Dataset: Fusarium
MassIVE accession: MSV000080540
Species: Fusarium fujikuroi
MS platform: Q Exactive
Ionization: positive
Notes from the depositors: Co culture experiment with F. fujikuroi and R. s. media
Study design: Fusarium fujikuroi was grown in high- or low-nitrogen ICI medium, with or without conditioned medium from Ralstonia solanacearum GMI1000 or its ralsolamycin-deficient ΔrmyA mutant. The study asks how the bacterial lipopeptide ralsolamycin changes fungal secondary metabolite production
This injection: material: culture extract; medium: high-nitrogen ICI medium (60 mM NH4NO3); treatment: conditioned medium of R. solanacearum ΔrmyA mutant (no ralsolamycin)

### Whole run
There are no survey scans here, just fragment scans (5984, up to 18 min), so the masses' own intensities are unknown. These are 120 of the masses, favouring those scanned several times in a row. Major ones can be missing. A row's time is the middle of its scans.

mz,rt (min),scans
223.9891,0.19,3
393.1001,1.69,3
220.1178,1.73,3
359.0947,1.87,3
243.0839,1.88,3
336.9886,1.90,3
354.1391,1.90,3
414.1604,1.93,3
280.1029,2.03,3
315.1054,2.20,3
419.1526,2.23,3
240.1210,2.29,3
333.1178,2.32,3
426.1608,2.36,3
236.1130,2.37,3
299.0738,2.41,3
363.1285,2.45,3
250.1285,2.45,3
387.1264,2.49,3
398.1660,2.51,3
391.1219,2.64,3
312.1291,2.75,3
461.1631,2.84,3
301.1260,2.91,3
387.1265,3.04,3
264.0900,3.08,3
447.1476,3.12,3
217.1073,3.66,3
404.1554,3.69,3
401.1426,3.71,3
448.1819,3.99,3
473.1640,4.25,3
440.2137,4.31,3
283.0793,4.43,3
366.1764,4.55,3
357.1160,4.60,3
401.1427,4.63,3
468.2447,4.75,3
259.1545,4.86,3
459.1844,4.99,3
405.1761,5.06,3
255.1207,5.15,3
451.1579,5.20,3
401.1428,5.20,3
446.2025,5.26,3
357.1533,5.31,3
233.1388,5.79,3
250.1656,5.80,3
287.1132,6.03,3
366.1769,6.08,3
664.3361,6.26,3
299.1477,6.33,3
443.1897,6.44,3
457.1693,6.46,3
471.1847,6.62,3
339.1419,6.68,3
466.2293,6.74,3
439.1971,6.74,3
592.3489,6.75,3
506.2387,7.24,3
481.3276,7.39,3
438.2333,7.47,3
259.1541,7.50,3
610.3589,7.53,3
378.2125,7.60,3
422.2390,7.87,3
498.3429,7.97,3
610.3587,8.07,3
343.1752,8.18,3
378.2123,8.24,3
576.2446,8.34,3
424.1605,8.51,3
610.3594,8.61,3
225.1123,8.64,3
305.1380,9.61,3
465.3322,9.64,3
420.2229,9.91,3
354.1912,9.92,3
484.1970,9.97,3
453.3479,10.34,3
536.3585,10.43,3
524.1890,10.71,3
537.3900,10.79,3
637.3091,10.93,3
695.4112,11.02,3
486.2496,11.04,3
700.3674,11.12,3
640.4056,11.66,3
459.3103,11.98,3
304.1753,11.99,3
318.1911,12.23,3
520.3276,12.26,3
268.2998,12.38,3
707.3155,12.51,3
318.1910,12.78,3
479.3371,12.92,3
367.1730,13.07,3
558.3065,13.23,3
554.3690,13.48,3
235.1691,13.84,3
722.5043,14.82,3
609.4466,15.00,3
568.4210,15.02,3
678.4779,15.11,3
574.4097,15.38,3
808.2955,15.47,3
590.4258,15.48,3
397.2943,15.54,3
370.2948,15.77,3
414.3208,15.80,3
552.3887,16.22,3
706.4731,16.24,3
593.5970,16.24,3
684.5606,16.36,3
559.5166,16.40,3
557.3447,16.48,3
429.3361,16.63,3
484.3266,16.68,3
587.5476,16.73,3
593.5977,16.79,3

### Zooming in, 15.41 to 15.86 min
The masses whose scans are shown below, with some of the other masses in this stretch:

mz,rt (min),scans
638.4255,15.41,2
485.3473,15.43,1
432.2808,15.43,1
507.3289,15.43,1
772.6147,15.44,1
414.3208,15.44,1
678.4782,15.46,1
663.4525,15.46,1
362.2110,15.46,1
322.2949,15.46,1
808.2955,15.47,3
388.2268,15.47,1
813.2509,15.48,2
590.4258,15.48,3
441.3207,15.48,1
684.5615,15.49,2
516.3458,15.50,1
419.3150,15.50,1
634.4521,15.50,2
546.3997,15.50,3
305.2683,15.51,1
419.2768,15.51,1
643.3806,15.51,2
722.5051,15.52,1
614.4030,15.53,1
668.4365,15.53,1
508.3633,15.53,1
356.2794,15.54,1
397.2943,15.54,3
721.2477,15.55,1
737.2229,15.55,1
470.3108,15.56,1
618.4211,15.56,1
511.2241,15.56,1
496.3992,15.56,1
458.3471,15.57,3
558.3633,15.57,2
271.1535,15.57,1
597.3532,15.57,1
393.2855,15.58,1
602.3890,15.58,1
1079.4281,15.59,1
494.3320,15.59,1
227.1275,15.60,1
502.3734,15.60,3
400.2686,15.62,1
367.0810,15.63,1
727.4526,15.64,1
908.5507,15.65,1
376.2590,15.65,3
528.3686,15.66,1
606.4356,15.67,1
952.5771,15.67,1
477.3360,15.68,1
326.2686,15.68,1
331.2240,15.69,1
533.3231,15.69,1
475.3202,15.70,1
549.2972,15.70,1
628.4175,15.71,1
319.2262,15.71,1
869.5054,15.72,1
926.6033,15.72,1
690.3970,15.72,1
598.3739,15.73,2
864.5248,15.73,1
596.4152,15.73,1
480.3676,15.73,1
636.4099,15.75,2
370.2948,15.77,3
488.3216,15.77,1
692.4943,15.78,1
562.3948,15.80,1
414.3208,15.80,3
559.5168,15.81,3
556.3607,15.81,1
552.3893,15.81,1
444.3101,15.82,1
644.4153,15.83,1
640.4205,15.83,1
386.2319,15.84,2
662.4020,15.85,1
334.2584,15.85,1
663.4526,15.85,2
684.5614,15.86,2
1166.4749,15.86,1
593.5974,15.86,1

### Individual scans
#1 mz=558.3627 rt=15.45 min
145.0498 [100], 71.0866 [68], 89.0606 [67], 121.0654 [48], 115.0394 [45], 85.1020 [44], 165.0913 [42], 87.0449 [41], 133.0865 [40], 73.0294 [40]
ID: Best ion formula, uncertain: C29H52NO9+. (p = 0.56).
Annotated peaks:
- 71.0866 C5H11+
- 73.0294 C3H5O2+
- 85.1020 C6H13+
- 87.0449 C4H7O2+
- 89.0606 C4H9O2+
- 115.0394 C5H7O3+
- 121.0654 C8H9O+
- 133.0865 C6H13O3+
- 145.0498 C6H9O4+
- 165.0913 C10H13O2+

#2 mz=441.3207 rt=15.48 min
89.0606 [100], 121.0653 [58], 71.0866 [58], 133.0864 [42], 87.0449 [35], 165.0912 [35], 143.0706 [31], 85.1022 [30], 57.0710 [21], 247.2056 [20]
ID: [M+H]+ of C25H44O6; a weak lead is CCCCCCCCCc1ccc(OCCOCCOCCOCCOCCO)cc1 or something close to it. (p = 0.52). Class: Phenol ethers.
Structure candidates for C25H44O6 [M+H]+, most likely first:
- CCCCCCCCCc1ccc(OCCOCCOCCOCCOCCO)cc1 0.41
- other 0.59
Annotated peaks:
- 57.0710 C4H9+
- 71.0866 C5H11+
- 85.1022 C6H13+
- 87.0449 C4H7O2+
- 121.0653 C8H9O+
- 165.0912 C10H13O2+
- 247.2056 C17H27O+ (loss of C8H18O5)

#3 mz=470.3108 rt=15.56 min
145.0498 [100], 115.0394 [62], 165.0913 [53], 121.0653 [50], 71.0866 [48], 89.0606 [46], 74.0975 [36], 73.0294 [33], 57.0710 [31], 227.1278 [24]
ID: The ion is C25H44NO7+. (p = 0.96).
Annotated peaks:
- 57.0710 C4H9+
- 71.0866 C5H11+
- 73.0294 C3H5O2+
- 115.0394 C5H7O3+
- 121.0653 C8H9O+
- 145.0498 C6H9O4+
- 165.0913 C10H13O2+
- 227.1278 C12H19O4+

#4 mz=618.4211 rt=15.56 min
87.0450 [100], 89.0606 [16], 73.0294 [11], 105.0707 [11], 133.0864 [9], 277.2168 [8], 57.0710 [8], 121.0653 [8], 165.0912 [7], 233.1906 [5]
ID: Ion C32H60NO10+, likely [M+NH4]+ of C32H56O10; structure open. (p = 0.95).
Structure candidates for C32H56O10 [M+NH4]+, most likely first:
- CCCCCCCCc1ccc(OCCOCCOCCOCCOCCOCCOCCOCCOC(C)=O)cc1 0.20
- CC(=O)OCCOCCOCCOCCOCCOCCOCCOCCOc1ccc(C(C)(C)CC(C)(C)C)cc1 (in silico) 0.05
- other 0.75
Annotated peaks:
- 57.0710 C4H9+
- 73.0294 C3H5O2+
- 87.0450 C4H7O2+
- 89.0606 C4H9O2+
- 105.0707 C8H9+
- 121.0653 C8H9O+
- 133.0864 C6H13O3+
- 165.0912 C10H13O2+
- 233.1906 C16H25O+
- 277.2168 C18H29O2+

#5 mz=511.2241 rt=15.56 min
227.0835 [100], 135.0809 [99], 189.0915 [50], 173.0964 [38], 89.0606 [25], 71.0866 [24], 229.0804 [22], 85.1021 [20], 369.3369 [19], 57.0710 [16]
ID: Small ions: 89.0606 C4H9O2+, 85.1021 C6H13+, 71.0866 C5H11+, 57.0710 C4H9+. Commonly read as 89.0606 (polyethylene glycol unit), though other structures fit.

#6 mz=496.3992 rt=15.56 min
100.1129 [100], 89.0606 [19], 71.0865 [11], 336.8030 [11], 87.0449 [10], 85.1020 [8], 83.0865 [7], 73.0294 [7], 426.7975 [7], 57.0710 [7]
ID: Best ion formula, uncertain: C29H54NO5+. (p = 0.53).
Annotated peaks:
- 57.0710 C4H9+
- 71.0865 C5H11+
- 73.0294 C3H5O2+
- 83.0865 C6H11+
- 85.1020 C6H13+
- 87.0449 C4H7O2+
- 100.1129 C6H14N+

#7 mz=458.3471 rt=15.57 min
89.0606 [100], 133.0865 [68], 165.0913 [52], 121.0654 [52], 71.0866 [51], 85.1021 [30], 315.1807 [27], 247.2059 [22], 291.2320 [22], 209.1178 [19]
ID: Elutes with scan 2, and together they fit one molecule, C25H44O6, as [M+H]+ there and [M+NH4]+ here. [M+NH4]+ of C25H44O6; a weak lead is CCCCCCCCCc1ccc(OCCOCCOCCOCCOCCO)cc1 or something close to it. (p = 0.51).
Structure candidates for C25H44O6 [M+NH4]+, most likely first:
- CCCCCCCCCc1ccc(OCCOCCOCCOCCOCCO)cc1 0.17
- CCCCCCC(C)(C)c1ccc(OCCOCCOCCOCCOCCO)cc1 0.13
- other 0.70
Annotated peaks:
- 71.0866 C5H11+
- 85.1021 C6H13+
- 121.0654 C8H9O+
- 165.0913 C10H13O2+
- 209.1178 C12H17O3+
- 247.2059 C17H27O+
- 315.1807 C16H27O6+ (loss of C9H21N)

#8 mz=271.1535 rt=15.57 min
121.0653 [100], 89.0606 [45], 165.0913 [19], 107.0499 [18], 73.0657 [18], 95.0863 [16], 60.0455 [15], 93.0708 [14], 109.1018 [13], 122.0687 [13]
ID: Ion C14H23O5+, likely [M+H]+ of C14H22O5; structure open. (p = 0.94).
Annotated peaks:
- 73.0657 C4H9O+ (loss of C10H14O4)
- 89.0606 C4H9O2+ (loss of C10H14O3)
- 93.0708 C7H9+ (loss of C7H14O5)
- 95.0863 C7H11+ (loss of C7H12O5)
- 107.0499 C7H7O+ (loss of C7H16O4)
- 109.1018 C8H13+ (loss of C6H10O5)
- 121.0653 C8H9O+ (loss of C6H14O4)
- 165.0913 C10H13O2+ (loss of C4H10O3)

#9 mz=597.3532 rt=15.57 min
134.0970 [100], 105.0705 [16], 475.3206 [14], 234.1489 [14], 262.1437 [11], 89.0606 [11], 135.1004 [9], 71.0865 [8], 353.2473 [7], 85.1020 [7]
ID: Small ions: 134.0970 C9H12N+, 105.0705 C8H9+, 89.0606 C4H9O2+, 85.1020 C6H13+, 71.0865 C5H11+. Formula candidates: C34H49N2O7+, score 0.09.

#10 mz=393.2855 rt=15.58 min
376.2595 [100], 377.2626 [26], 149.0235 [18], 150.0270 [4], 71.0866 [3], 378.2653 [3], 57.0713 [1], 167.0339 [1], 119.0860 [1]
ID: Best ion formula, uncertain: C21H37N4O3+. (p = 0.64).
Structure candidates for C21H33N3O3 [M+NH4]+, most likely first:
- CC(C)(C)C(=O)Nc1cc(NC(=O)C(C)(C)C)cc(NC(=O)C(C)(C)C)c1 0.25
- other 0.75
Annotated peaks:
- 149.0235 C8H5O3+
- 376.2595 C21H34N3O3+ (loss of NH3)

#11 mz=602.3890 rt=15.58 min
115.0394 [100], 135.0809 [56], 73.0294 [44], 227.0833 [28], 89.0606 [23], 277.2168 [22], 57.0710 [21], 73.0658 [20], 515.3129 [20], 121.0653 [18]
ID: Formula candidates: C31H56NO10+, score 0.57. Under C31H56NO10+: fragments: 277.2168 C18H29O2+, 135.0809 C9H11O+, 121.0653 C8H9O+, 115.0394 C5H7O3+, 89.0606 C4H9O2+, 73.0658 C4H9O+, 73.0294 C3H5O2+, 57.0710 C4H9+.

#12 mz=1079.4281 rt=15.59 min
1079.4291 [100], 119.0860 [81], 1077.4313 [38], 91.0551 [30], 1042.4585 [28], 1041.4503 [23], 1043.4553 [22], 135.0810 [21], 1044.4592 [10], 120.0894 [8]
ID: Neutral losses: HCl to 1043.4553. Small ions: 119.0860 C9H11+, 91.0551 C7H7+. Commonly read as 91.0551 (benzyl or tropylium), though other structures fit.

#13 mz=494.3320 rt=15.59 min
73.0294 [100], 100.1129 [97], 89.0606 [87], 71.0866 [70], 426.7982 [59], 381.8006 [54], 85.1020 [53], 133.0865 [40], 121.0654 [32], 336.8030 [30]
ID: Small ions: 100.1129 C6H14N+, 89.0606 C4H9O2+, 85.1020 C6H13+, 73.0294 C3H5O2+, 71.0866 C5H11+. Commonly read as 89.0606 (polyethylene glycol unit), though other structures fit. Formula candidates: C24H48NO9+, score 0.21.

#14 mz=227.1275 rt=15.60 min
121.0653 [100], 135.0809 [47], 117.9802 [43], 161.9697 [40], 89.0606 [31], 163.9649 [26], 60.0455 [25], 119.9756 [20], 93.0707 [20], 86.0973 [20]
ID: Small ions: 93.0707 C7H9+, 89.0606 C4H9O2+, 86.0973 C5H12N+, 60.0455 C2H6NO+. Commonly read as 89.0606 (polyethylene glycol unit), 86.0973 (leucine or isoleucine immonium), though other structures fit.

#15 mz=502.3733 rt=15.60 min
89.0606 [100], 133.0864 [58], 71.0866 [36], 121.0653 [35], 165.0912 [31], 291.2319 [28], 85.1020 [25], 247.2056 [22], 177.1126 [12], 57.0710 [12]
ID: Ion C27H52NO7+, likely [M+NH4]+ of C27H48O7; structure open. (p = 0.96).
Structure candidates for C27H48O7 [M+NH4]+, most likely first:
- CCCCCCC(C)(C)c1ccc(OCCOCCOCCOCCOCCOCCO)cc1 0.21
- CCCCCCCCCc1ccc(OCCOCCOCCOCCOCCOCCO)cc1 0.14
- other 0.65
Annotated peaks:
- 57.0710 C4H9+
- 71.0866 C5H11+
- 85.1020 C6H13+
- 121.0653 C8H9O+
- 165.0912 C10H13O2+
- 247.2056 C17H27O+

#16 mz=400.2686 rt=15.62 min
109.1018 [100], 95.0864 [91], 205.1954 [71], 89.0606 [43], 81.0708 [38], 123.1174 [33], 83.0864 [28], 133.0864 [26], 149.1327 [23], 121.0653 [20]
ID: Ion C21H38NO6+, likely [M+NH4]+ of C21H34O6; structure open. (p = 0.88).
Annotated peaks:
- 81.0708 C6H9+
- 83.0864 C6H11+
- 95.0864 C7H11+
- 109.1018 C8H13+
- 121.0653 C8H9O+
- 123.1174 C9H15+
- 149.1327 C11H17+
- 205.1954 C15H25+ (loss of C6H13NO6)

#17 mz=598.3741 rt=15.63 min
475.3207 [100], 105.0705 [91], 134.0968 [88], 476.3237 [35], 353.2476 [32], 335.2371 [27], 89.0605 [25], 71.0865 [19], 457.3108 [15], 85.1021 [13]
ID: Small ions: 134.0968 C9H12N+, 105.0705 C8H9+, 89.0605 C4H9O2+, 85.1021 C6H13+, 71.0865 C5H11+. Commonly read as 89.0605 (polyethylene glycol unit), though other structures fit.

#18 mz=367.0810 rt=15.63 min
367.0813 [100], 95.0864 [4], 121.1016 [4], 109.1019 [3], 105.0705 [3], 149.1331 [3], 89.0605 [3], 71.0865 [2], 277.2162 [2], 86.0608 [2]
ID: Best ion formula, uncertain: C20H15O7+. This scan alone may not settle the call.

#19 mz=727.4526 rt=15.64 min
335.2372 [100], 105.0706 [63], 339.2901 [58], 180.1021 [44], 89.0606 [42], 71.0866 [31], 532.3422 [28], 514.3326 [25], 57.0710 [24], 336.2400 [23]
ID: Small ions: 105.0706 C8H9+, 89.0606 C4H9O2+, 71.0866 C5H11+, 57.0710 C4H9+. Commonly read as 89.0606 (polyethylene glycol unit), though other structures fit.

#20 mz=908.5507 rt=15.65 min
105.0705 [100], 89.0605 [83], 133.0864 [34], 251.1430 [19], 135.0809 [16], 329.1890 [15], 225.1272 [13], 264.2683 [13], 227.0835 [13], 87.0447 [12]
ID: Small ions: 105.0705 C8H9+, 89.0605 C4H9O2+, 87.0447 C4H7O2+. Commonly read as 89.0605 (polyethylene glycol unit), though other structures fit.

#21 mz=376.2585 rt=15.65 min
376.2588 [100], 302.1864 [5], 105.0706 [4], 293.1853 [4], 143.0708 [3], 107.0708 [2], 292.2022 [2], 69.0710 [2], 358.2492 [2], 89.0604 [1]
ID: [M+H]+ of C21H33N3O3; a weak lead is CC(C)(C)C(=O)Nc1cc(NC(=O)C(C)(C)C)cc(NC(=O)C(C)(C)C)c1 or something close to it. (p = 0.50).
Structure candidates for C21H33N3O3 [M+H]+, most likely first:
- CC(C)(C)C(=O)Nc1cc(NC(=O)C(C)(C)C)cc(NC(=O)C(C)(C)C)c1 0.23
- CC(C)(C)C(=O)c1c(N)c(C(=O)C(C)(C)C)c(N)c(C(=O)C(C)(C)C)c1N 0.03
- other 0.74
Annotated peaks:
- 69.0710 C5H9+
- 105.0706 C8H9+
- 107.0708 C4H11O3+
- 292.2022 C16H26N3O2+ (loss of C5H8O)
- 293.1853 C16H25N2O3+ (loss of C5H9N)
- 302.1864 C17H24N3O2+ (loss of C4H10O)
- 358.2492 C21H32N3O2+ (loss of H2O)
- 376.2588 precursor

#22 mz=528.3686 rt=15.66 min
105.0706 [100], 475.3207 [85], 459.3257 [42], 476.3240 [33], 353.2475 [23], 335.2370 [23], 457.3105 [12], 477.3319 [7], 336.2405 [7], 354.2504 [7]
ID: Ion C32H50NO5+, likely [M+NH4]+ of C32H46O5; structure open. (p = 0.99). Class: Steroids and steroid derivatives.
Annotated peaks:
- 105.0706 C8H9+
- 335.2370 C24H31O+ (loss of C8H19NO4)
- 353.2475 C24H33O2+ (loss of C8H17NO3)
- 457.3105 C32H41O2+
- 475.3207 C32H43O3+ (loss of 2 H2O + NH3)

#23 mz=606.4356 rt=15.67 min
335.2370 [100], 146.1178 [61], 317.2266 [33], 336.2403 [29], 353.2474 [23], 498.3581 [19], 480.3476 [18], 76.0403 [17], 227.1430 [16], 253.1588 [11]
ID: Ion C35H60NO7+, likely [M+H]+ of C35H59NO7; structure open. (p = 0.82). Class: Steroids and steroid derivatives.
Annotated peaks:
- 76.0403 C2H6NO2+
- 146.1178 C7H16NO2+
- 227.1430 C16H19O+
- 253.1588 C18H21O+
- 317.2266 C24H29+
- 480.3476 C28H48O6+•
- 498.3581 C28H50O7+•

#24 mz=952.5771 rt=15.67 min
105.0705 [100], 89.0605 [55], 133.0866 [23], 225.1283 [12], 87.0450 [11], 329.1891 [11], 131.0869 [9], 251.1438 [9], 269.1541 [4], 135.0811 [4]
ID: Small ions: 131.0869 C10H11+, 105.0705 C8H9+, 89.0605 C4H9O2+, 87.0450 C4H7O2+. Commonly read as 89.0605 (polyethylene glycol unit), though other structures fit.

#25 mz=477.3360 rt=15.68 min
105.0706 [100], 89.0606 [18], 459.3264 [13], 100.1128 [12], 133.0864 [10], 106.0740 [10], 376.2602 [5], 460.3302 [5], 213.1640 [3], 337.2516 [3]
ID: Ion C32H45O3+, likely [M+H-2H2O]+ of C32H48O5; structure open. (p = 0.78).
Structure candidates for C32H48O5 [M+H-2H2O]+, most likely first:
- Cc1ccc(COC(=O)CCC(C)C2CCC3C4C(O)CC5CC(O)CCC5(C)C4CC(O)C23C)cc1 0.15
- CC(CCC(=O)OCCc1ccccc1)C1CCC2C3C(O)CC4CC(O)CCC4(C)C3CC(O)C12C (in silico) 0.07
- other 0.78
Annotated peaks:
- 105.0706 C8H9+
- 459.3264 C32H43O2+ (loss of H2O)

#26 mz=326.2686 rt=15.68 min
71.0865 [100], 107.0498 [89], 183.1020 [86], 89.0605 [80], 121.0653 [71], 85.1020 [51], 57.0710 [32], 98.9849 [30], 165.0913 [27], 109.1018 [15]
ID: The ion is C19H36NO3+. (p = 1.00).
Annotated peaks:
- 57.0710 C4H9+
- 71.0865 C5H11+
- 85.1020 C6H13+
- 107.0498 C7H7O+
- 109.1018 C8H13+
- 121.0653 C8H9O+
- 165.0913 C10H13O2+
- 183.1020 C10H15O3+ (loss of C9H21N)

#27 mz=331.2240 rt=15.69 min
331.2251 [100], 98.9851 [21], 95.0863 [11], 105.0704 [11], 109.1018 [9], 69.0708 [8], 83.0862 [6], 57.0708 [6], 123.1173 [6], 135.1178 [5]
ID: Best ion formula, uncertain: C19H32NaO3+. Another ion of the same compound would help confirm this. (p = 0.80).
Annotated peaks:
- 57.0708 C4H9+
- 69.0708 C5H9+
- 83.0862 C6H11+
- 95.0863 C7H11+
- 105.0704 C8H9+
- 109.1018 C8H13+
- 123.1173 C9H15+
- 135.1178 C10H15+ (loss of C9H17NaO3)
- 331.2251 precursor

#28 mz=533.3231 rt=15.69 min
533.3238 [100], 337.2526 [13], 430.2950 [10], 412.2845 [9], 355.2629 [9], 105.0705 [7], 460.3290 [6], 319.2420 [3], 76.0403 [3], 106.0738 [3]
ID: Elutes with scan 22, and the two masses fit one molecule, C32H46O5, as [M+NH4]+ there and [M+Na]+ here. That would make the ion C32H46NaO5+.

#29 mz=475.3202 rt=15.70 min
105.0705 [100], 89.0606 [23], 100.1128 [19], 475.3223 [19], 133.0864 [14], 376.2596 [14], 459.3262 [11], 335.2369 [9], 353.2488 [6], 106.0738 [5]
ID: Appears at about the same time as scan 22, and together they fit one molecule, C32H46O5, as [M+NH4]+ there and [M+H-2H2O]+ here. Going by this scan only: Small ions: 105.0705 C8H9+, 100.1128 C6H14N+, 89.0606 C4H9O2+. Commonly read as 89.0606 (polyethylene glycol unit), though other structures fit.

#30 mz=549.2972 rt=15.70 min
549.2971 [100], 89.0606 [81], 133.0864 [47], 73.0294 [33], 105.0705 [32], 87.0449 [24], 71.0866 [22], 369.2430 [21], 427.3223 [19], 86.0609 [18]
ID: Comes out with scan 22, and the two masses fit one molecule, C32H46O5, as [M+NH4]+ there and [M+K]+ here. So this ion is probably C32H46KO5+.
Annotated peaks:
- 71.0866 C5H11+
- 73.0294 C3H5O2+
- 87.0449 C4H7O2+
- 105.0705 C8H9+
- 427.3223 C28H43O3+ (loss of C4H3KO2)
- 549.2971 precursor

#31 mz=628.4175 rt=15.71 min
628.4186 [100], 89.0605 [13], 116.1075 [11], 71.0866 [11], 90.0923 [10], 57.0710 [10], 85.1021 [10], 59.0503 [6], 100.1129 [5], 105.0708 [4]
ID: Comes out with scan 23, and the two masses fit one molecule, C35H59NO7, as [M+H]+ there and [M+Na]+ here. The ion is then C35H59NNaO7+.
Annotated peaks:
- 57.0710 C4H9+
- 59.0503 C3H7O+
- 71.0866 C5H11+
- 85.1021 C6H13+
- 90.0923 C4H12NO+
- 100.1129 C6H14N+
- 105.0708 C8H9+
- 116.1075 C6H14NO+
- 628.4186 precursor

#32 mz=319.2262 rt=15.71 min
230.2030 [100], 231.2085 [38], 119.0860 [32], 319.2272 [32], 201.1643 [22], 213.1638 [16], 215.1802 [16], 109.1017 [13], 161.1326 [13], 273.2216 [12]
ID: Ion C20H31O3+, likely [M+H]+ of C20H30O3; structure open. (p = 0.77).
Annotated peaks:
- 109.1017 C8H13+
- 119.0860 C9H11+
- 161.1326 C12H17+ (loss of C8H14O3)
- 201.1643 C15H21+ (loss of C5H10O3)
- 213.1638 C16H21+ (loss of C4H10O3)
- 215.1802 C16H23+ (loss of C4H8O3)
- 230.2030 C17H26+•
- 273.2216 C19H29O+ (loss of CH2O2)
- 319.2272 precursor

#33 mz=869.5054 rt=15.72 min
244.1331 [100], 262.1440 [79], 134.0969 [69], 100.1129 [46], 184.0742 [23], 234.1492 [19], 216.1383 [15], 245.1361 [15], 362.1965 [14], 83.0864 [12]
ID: Small ions: 134.0969 C9H12N+, 100.1129 C6H14N+, 83.0864 C6H11+.

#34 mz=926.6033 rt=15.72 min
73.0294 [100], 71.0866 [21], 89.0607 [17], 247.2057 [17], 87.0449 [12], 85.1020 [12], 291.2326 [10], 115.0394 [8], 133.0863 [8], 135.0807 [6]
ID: Small ions: 115.0394 C5H7O3+, 89.0607 C4H9O2+, 87.0449 C4H7O2+, 85.1020 C6H13+, 73.0294 C3H5O2+, 71.0866 C5H11+. Commonly read as 89.0607 (polyethylene glycol unit), though other structures fit.

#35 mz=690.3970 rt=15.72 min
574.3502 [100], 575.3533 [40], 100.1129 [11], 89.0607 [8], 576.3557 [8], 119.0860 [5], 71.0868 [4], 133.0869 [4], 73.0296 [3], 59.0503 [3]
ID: Small ions: 119.0860 C9H11+, 100.1129 C6H14N+, 89.0607 C4H9O2+.

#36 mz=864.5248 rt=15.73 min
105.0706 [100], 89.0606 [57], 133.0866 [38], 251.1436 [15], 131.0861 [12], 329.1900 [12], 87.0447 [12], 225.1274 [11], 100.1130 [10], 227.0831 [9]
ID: Small ions: 131.0861 C10H11+, 105.0706 C8H9+, 100.1130 C6H14N+, 89.0606 C4H9O2+, 87.0447 C4H7O2+. Commonly read as 89.0606 (polyethylene glycol unit), though other structures fit.

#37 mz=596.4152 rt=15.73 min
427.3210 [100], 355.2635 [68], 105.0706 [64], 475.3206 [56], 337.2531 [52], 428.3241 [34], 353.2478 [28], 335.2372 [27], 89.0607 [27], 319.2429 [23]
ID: Ion C33H58NO8+, likely [M+NH4]+ of C33H54O8; structure open. Some main peaks are unassigned, so the spectrum may be mixed.

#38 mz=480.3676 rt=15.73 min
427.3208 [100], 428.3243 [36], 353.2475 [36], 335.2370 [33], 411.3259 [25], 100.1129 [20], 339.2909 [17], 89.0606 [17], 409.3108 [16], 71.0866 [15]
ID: Ion C28H50NO5+, likely [M+NH4]+ of C28H46O5; structure open. (p = 0.94). Class: Steroids and steroid derivatives.
Annotated peaks:
- 71.0866 C5H11+
- 339.2909 C21H39O3+ (loss of C7H11NO2)
- 409.3108 C28H41O2+
- 427.3208 C28H43O3+ (loss of 2 H2O + NH3)

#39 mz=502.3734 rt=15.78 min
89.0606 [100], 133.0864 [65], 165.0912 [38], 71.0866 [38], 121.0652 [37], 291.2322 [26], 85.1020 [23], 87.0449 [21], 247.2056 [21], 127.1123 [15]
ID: Ion C27H52NO7+, likely [M+NH4]+ of C27H48O7; structure open. (p = 0.94).
Structure candidates for C27H48O7 [M+NH4]+, most likely first:
- CCCCCCC(C)(C)c1ccc(OCCOCCOCCOCCOCCOCCO)cc1 0.21
- CCCCCCCCCc1ccc(OCCOCCOCCOCCOCCOCCO)cc1 0.14
- other 0.65
Annotated peaks:
- 71.0866 C5H11+
- 85.1020 C6H13+
- 87.0449 C4H7O2+
- 121.0652 C8H9O+
- 127.1123 C8H15O+
- 165.0912 C10H13O2+
- 247.2056 C17H27O+

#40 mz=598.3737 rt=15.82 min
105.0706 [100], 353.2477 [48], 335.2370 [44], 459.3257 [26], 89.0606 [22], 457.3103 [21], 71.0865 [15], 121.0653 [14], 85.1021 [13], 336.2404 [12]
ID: Small ions: 105.0706 C8H9+, 89.0606 C4H9O2+, 85.1021 C6H13+, 71.0865 C5H11+. Commonly read as 89.0606 (polyethylene glycol unit), though other structures fit. Formula candidates: C35H52NO7+, score 0.34.

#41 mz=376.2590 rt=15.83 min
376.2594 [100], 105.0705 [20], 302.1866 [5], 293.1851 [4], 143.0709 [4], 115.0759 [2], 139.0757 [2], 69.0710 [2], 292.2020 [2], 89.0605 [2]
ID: [M+H]+ of C21H33N3O3; a weak lead is CC(C)(C)C(=O)Nc1cc(NC(=O)C(C)(C)C)cc(NC(=O)C(C)(C)C)c1 or something close to it. (p = 0.50).
Structure candidates for C21H33N3O3 [M+H]+, most likely first:
- CC(C)(C)C(=O)Nc1cc(NC(=O)C(C)(C)C)cc(NC(=O)C(C)(C)C)c1 0.23
- CC(C)(C)C(=O)c1c(N)c(C(=O)C(C)(C)C)c(N)c(C(=O)C(C)(C)C)c1N 0.03
- other 0.74
Annotated peaks:
- 69.0710 C5H9+
- 105.0705 C8H9+
- 115.0759 C6H11O2+
- 139.0757 C8H11O2+
- 292.2020 C16H26N3O2+ (loss of C5H8O)
- 302.1866 C17H24N3O2+ (loss of C4H10O)
- 376.2594 precursor

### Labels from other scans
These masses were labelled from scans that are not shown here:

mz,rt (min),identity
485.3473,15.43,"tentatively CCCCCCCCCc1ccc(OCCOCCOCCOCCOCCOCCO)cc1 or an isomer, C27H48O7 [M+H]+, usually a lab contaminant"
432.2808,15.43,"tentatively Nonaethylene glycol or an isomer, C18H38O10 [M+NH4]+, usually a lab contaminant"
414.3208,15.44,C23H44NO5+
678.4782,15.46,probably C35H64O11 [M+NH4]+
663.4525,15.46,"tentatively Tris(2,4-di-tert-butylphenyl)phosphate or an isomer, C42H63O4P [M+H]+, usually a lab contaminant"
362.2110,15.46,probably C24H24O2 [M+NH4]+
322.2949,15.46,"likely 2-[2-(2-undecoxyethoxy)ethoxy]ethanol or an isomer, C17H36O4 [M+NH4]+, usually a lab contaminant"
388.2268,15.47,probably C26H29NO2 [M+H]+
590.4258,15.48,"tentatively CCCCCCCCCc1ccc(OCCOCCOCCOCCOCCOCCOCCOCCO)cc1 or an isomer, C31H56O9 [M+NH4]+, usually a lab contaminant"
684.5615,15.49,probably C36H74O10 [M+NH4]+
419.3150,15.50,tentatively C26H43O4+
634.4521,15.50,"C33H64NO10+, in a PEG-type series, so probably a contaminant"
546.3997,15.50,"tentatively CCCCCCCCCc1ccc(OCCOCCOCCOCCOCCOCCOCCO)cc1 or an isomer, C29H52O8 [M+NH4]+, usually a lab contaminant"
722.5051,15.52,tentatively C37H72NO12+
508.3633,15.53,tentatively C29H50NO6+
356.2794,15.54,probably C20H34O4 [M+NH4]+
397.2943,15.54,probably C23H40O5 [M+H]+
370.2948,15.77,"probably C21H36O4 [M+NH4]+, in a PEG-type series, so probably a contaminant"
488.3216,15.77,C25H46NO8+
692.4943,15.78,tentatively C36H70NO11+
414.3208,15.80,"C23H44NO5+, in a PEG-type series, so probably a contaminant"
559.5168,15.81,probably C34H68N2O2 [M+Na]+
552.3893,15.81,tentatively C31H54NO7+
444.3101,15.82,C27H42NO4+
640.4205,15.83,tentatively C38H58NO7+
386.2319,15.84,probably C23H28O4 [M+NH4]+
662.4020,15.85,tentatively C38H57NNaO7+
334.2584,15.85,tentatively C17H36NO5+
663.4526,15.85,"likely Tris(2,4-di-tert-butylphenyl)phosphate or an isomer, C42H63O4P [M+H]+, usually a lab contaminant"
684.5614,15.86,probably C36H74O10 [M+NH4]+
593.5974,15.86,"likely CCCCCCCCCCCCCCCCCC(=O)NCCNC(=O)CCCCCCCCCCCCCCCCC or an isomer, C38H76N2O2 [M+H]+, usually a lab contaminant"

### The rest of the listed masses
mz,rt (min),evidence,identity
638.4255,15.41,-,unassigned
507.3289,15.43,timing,"probably [M+Na]+ of the molecule that gives 485.3473 (tentatively CCCCCCCCCc1ccc(OCCOCCOCCOCCOCCOCCO)cc1 or an isomer), usually a lab contaminant"
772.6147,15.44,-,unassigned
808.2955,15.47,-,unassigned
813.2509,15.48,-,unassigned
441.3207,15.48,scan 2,"tentatively CCCCCCCCCc1ccc(OCCOCCOCCOCCOCCO)cc1 or an isomer, C25H44O6 [M+H]+, usually a lab contaminant"
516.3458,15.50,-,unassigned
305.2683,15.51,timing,"probably [M+H]+ of the molecule that gives 322.2949 (likely 2-[2-(2-undecoxyethoxy)ethoxy]ethanol or an isomer), usually a lab contaminant"
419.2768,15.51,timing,probably [M+Na]+ of the molecule that gives 397.2943 (C23H40O5)
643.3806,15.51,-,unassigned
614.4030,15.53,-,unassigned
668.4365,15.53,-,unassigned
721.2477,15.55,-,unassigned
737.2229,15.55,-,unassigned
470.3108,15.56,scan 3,C25H44NO7+
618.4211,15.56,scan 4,probably C32H56O10 [M+NH4]+
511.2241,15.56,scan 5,unassigned
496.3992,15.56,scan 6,tentatively C29H54NO5+
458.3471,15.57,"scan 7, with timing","probably [M+NH4]+ of the molecule that gives 441.3207 (tentatively CCCCCCCCCc1ccc(OCCOCCOCCOCCOCCO)cc1 or an isomer), usually a lab contaminant"
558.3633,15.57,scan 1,tentatively C29H52NO9+
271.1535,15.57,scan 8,probably C14H22O5 [M+H]+
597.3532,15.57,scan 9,unassigned
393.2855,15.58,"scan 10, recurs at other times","tentatively C21H37N4O3+ (perhaps background, or a peak's tail)"
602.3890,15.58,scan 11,unassigned
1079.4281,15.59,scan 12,unassigned
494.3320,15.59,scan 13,unassigned
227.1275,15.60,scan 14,unassigned
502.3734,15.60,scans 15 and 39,"probably C27H48O7 [M+NH4]+, in a PEG-type series, so probably a contaminant"
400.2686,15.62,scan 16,probably C21H34O6 [M+NH4]+
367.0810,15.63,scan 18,tentatively C20H15O7+
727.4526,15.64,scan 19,unassigned
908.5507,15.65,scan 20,unassigned
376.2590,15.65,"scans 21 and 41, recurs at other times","tentatively CC(C)(C)C(=O)Nc1cc(NC(=O)C(C)(C)C)cc(NC(=O)C(C)(C)C)c1 or an isomer, C21H33N3O3 [M+H]+, usually a lab contaminant (perhaps background, or a peak's tail)"
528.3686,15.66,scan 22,probably C32H46O5 [M+NH4]+
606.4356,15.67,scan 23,probably C35H59NO7 [M+H]+
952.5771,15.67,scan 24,unassigned
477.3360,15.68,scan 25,probably C32H48O5 [M+H-2H2O]+
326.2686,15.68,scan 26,"C19H36NO3+, in a PEG-type series, so probably a contaminant"
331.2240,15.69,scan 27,tentatively C19H32NaO3+
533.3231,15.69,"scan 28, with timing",probably [M+Na]+ of the molecule that gives 528.3686 (C32H46O5)
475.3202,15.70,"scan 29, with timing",probably [M+H-2H2O]+ of the molecule that gives 528.3686 (C32H46O5)
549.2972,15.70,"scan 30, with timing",probably [M+K]+ of the molecule that gives 528.3686 (C32H46O5)
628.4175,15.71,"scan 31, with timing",probably [M+Na]+ of the molecule that gives 606.4356 (C35H59NO7)
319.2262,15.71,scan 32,probably C20H30O3 [M+H]+
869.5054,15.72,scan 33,unassigned
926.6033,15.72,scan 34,unassigned
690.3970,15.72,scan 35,unassigned
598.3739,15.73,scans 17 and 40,unassigned
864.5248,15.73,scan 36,unassigned
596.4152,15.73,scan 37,probably C33H54O8 [M+NH4]+ (the spectrum may be mixed)
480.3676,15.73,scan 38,probably C28H46O5 [M+NH4]+
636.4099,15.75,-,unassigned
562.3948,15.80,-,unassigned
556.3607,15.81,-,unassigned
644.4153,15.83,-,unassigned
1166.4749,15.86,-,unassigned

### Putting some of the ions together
- At 15.43 min, 2 masses probably come from one molecule, tentatively CCCCCCCCCc1ccc(OCCOCCOCCOCCOCCOCCO)cc1 or an isomer (C27H48O7), usually a lab contaminant: 485.3473 [M+H]+ and 507.3289 [M+Na]+.
- At 15.46 min, 2 masses probably come from one molecule, likely 2-[2-(2-undecoxyethoxy)ethoxy]ethanol or an isomer (C17H36O4), usually a lab contaminant: 322.2949 [M+NH4]+ and 305.2683 [M+H]+.
- At 15.48 min, 2 masses probably come from one molecule, tentatively CCCCCCCCCc1ccc(OCCOCCOCCOCCOCCO)cc1 or an isomer (C25H44O6), usually a lab contaminant: 441.3207 [M+H]+ and 458.3471 [M+NH4]+.
- At 15.54 min, 2 masses probably come from one molecule, C23H40O5: 397.2943 [M+H]+ and 419.2768 [M+Na]+.
- At 15.66 min, 4 masses probably come from one molecule, C32H46O5: 528.3686 [M+NH4]+, 533.3231 [M+Na]+, 549.2972 [M+K]+ and 475.3202 [M+H-2H2O]+.
- At 15.67 min, 2 masses probably come from one molecule, C35H59NO7: 606.4356 [M+H]+ and 628.4175 [M+Na]+.